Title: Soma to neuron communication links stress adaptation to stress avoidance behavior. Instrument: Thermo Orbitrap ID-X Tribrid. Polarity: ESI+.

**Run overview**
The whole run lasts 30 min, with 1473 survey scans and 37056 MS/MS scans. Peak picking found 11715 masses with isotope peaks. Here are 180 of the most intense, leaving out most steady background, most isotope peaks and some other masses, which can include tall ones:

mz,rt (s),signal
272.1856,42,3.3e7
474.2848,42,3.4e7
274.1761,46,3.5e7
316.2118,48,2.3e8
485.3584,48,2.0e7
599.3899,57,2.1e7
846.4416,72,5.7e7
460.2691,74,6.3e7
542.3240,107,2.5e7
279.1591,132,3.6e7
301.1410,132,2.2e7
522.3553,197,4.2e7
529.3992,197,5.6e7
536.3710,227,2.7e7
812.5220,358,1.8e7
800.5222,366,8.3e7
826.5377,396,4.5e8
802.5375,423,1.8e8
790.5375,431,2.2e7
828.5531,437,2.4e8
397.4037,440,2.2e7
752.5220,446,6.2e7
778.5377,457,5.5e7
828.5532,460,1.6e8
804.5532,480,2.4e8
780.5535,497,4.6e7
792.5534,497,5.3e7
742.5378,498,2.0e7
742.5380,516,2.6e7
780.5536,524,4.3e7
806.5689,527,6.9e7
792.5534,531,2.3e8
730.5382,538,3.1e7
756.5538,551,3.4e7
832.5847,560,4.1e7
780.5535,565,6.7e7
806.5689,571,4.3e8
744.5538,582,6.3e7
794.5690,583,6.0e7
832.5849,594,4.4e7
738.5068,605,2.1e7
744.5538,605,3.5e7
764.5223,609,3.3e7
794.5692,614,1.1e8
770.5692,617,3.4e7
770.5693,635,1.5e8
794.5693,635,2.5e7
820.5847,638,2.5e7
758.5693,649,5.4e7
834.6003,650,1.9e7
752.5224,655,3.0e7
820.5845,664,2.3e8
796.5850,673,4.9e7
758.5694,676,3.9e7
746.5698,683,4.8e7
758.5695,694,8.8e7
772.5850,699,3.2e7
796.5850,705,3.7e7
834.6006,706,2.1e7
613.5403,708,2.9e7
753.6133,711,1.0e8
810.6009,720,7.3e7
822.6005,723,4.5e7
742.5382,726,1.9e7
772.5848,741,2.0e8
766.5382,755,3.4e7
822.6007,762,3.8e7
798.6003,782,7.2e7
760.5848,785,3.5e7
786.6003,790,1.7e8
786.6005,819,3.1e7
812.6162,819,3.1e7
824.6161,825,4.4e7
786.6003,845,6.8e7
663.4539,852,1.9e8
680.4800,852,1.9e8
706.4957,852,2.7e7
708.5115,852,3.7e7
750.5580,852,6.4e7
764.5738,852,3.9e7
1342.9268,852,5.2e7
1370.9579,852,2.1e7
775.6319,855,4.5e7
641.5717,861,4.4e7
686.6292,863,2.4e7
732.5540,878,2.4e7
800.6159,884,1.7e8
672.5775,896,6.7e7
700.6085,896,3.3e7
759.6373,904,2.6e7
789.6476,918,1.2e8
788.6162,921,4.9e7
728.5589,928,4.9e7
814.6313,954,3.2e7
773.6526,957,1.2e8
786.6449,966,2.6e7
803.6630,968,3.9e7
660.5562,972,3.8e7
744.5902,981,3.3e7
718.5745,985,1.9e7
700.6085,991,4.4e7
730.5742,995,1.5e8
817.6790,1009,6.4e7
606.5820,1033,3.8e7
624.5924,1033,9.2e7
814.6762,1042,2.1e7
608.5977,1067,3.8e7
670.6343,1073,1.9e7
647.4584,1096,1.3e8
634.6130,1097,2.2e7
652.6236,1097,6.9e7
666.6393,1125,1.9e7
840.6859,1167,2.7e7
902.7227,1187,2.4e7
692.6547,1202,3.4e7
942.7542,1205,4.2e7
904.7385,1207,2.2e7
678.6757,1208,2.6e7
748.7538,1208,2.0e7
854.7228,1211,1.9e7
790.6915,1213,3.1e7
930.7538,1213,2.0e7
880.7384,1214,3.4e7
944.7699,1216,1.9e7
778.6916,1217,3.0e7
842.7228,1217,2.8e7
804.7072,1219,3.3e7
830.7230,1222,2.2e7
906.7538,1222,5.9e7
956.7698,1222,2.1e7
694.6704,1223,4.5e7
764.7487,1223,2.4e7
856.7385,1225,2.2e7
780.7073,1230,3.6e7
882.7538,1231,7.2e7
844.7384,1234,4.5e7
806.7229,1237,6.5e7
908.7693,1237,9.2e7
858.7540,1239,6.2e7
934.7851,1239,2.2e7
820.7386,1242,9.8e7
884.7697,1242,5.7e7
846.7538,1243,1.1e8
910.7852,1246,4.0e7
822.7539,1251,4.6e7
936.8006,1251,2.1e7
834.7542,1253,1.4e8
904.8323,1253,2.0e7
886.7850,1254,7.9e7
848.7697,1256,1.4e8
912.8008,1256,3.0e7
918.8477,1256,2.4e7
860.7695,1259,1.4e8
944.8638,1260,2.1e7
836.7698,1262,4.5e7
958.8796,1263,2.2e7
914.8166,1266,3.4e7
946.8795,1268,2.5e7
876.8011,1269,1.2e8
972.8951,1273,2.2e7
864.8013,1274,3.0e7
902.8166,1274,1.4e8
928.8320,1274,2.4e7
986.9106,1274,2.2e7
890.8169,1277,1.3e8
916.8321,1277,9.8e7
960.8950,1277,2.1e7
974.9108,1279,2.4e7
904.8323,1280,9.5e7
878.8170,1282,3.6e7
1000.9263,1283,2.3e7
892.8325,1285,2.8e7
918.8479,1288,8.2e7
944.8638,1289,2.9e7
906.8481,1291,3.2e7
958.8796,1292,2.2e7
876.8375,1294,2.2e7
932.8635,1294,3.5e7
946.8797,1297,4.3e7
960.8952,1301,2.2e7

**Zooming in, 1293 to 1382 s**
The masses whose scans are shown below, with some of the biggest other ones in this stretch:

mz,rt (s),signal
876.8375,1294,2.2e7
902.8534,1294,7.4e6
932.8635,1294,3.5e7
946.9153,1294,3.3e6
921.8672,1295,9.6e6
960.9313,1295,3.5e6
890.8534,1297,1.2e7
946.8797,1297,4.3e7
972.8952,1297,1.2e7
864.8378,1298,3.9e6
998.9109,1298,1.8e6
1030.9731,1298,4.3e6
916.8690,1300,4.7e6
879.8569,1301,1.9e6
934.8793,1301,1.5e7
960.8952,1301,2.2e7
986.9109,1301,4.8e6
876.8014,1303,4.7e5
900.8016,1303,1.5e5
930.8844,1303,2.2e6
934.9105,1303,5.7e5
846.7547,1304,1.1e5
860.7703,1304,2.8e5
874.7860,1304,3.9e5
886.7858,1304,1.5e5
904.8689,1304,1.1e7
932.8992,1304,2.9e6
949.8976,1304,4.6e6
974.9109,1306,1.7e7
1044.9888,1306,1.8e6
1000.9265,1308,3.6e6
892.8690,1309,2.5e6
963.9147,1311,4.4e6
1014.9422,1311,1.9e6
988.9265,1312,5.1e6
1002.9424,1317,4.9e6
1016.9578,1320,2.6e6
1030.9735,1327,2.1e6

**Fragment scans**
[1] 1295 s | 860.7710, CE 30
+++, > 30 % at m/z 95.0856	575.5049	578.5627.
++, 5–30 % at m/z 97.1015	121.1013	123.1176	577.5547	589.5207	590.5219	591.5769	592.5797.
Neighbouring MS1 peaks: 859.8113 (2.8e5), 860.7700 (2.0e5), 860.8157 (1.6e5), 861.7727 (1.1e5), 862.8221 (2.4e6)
[M+NH4]+ of TG 51:3, C54H98O6 (rule-based lipid annotation). Only the total of carbons and double bonds is known.
Peak assignments:
95.0856 C7H11+
97.1015 C7H13+
121.1013 C9H13+
123.1176 C9H15+
577.5547 C38H73O3+

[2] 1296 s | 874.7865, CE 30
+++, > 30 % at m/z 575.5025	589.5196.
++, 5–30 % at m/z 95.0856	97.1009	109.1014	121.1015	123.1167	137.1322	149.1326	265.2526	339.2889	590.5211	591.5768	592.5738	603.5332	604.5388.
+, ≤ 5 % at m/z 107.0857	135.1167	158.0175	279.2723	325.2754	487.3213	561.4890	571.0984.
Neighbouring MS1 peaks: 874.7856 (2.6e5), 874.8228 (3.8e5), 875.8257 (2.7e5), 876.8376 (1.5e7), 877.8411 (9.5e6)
Tentative composition C55H104NO6+.
Peak assignments:
95.0856 C7H11+
97.1009 C7H13+
107.0857 C8H11+
109.1014 C8H13+
121.1015 C9H13+
123.1167 C9H15+
135.1167 C10H15+
137.1322 C10H17+
149.1326 C11H17+
265.2526 C18H33O+
339.2889 C21H39O3+
575.5025 C37H67O4+
589.5196 C38H69O4+
603.5332 C39H71O4+

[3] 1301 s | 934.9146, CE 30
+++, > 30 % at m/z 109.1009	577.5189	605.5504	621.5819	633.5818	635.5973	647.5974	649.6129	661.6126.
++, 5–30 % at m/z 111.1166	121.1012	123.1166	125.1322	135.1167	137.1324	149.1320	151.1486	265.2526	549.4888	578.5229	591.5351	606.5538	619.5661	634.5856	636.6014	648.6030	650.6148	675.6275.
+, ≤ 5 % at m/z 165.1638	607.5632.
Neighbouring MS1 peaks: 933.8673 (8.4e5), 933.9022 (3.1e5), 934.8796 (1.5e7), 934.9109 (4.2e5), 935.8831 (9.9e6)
Fragments with one fitting formula: 149.1320 C11H17+, 137.1324 C10H17+, 135.1167 C10H15+, 125.1322 C9H17+, 123.1166 C9H15+, 121.1012 C9H13+, 111.1166 C8H15+, 109.1009 C8H13+. The spectrum may be mixed.

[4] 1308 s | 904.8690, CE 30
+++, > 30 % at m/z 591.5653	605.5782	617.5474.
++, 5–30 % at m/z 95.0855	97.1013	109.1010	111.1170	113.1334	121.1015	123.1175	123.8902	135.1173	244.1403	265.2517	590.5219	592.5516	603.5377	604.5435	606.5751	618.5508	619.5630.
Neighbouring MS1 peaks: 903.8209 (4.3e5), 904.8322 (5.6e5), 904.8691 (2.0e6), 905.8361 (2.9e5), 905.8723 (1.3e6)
Tentative composition C58H114NO5+. A better scan would help confirm this.

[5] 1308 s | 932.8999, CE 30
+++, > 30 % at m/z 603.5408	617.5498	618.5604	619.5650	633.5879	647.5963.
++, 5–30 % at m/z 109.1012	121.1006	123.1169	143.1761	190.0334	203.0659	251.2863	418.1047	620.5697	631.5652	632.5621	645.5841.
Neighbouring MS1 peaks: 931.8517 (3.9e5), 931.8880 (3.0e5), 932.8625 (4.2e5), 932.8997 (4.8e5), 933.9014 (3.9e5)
Fragments with one fitting formula: 123.1169 C9H15+, 121.1006 C9H13+, 109.1012 C8H13+.

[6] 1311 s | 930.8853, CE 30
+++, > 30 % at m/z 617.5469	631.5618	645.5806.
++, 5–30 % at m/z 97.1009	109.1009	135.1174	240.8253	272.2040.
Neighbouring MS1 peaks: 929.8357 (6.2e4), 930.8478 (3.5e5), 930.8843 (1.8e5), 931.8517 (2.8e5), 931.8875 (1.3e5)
Tentative composition C60H116NO5+. The spectrum may be mixed.

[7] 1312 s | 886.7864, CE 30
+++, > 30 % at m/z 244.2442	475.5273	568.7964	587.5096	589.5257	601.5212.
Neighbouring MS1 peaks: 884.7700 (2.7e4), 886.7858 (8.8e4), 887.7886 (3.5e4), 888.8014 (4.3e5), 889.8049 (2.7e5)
Tentative composition C56H104NO6+.

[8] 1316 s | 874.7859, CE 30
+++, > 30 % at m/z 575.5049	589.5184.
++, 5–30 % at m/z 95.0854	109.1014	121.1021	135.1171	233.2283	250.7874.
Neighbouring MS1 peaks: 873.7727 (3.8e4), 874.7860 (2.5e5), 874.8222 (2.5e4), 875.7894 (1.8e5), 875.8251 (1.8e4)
Lipid: TG 52:3 (C55H100O6, [M+NH4]+).
Peak assignments:
95.0854 C7H11+
109.1014 C8H13+
135.1171 C10H15+
589.5184 C38H69O4+

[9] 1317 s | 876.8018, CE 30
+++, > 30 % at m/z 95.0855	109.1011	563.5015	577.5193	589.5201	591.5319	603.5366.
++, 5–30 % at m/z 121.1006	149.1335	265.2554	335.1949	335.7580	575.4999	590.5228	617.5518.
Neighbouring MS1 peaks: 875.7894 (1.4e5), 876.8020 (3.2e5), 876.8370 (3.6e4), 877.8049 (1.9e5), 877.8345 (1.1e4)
Lipid: TG 52:2 (C55H102O6, [M+NH4]+). Only the total of carbons and double bonds is known.
Peak assignments:
95.0855 C7H11+
109.1011 C8H13+
121.1006 C9H13+
563.5015 C36H67O4+
577.5193 C37H69O4+

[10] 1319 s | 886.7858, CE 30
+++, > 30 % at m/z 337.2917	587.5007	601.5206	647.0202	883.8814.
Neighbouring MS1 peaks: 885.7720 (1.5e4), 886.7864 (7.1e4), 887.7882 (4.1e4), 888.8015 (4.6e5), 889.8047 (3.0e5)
Ion formula C56H104NO6+; adduct and structure open.

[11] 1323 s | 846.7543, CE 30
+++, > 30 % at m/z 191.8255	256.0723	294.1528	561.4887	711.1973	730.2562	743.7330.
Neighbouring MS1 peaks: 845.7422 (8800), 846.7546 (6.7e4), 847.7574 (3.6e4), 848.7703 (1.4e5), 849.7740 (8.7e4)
Tentative composition C53H100NO6+. Some main peaks are unassigned, so the spectrum may be mixed.

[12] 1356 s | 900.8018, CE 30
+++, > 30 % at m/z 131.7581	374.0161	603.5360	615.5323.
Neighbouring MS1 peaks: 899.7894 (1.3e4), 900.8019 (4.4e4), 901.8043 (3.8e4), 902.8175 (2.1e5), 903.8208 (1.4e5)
Tentative composition C57H106NO6+.

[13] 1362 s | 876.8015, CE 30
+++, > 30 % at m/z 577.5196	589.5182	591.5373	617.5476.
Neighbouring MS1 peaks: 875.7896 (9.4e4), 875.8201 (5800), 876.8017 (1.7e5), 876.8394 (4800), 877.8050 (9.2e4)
Likely formula C55H102O6 ([M+NH4]+, ion C55H106NO6+). Class: Glycerolipids.
Peak assignments:
577.5196 C37H69O4+
589.5182 C38H69O4+
617.5476 C40H73O4+

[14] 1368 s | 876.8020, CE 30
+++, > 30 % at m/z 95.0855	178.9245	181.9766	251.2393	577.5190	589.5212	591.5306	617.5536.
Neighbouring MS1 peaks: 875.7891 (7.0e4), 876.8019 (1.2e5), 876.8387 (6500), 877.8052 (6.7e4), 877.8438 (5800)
Lipid: TG 52:2 (C55H102O6, [M+NH4]+).
Peak assignments:
95.0855 C7H11+
577.5190 C37H69O4+

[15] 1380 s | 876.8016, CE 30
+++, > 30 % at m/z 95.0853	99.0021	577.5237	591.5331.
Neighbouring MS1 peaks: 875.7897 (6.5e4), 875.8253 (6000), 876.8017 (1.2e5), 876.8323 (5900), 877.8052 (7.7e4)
Ion formula C55H106NO6+; adduct and structure open.

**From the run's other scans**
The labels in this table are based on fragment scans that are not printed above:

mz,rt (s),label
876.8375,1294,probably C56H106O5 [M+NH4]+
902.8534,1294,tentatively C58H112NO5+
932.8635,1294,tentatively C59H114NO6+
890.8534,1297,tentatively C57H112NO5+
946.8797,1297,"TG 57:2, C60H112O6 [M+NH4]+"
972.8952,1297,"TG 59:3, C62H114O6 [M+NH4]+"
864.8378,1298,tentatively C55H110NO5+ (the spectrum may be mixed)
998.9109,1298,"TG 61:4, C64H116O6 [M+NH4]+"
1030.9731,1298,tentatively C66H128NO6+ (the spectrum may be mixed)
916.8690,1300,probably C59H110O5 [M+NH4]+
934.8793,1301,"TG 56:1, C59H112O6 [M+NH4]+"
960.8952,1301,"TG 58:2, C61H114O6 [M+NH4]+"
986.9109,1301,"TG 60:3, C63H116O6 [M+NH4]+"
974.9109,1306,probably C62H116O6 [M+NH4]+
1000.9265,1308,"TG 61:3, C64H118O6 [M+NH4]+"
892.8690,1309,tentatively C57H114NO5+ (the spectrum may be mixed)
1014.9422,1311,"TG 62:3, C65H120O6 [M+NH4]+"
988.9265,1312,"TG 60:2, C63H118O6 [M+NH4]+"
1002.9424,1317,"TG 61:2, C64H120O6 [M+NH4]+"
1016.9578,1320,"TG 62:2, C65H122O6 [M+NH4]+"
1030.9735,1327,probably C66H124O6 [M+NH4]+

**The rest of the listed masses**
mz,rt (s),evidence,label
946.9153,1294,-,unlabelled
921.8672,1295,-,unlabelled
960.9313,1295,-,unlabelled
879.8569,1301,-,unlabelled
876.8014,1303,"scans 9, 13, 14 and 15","TG 52:2, C55H102O6 [M+NH4]+"
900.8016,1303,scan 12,tentatively C57H106NO6+
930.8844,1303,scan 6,tentatively C60H116NO5+ (the spectrum may be mixed)
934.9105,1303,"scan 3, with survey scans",probably an isotope peak of 932.8992
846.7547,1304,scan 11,tentatively C53H100NO6+ (the spectrum may be mixed)
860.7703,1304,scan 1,"TG 51:3, C54H98O6 [M+NH4]+"
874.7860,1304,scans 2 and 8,"TG 52:3, C55H100O6 [M+NH4]+"
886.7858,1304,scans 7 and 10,tentatively C56H104NO6+
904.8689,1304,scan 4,tentatively C58H114NO5+
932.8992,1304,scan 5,unlabelled
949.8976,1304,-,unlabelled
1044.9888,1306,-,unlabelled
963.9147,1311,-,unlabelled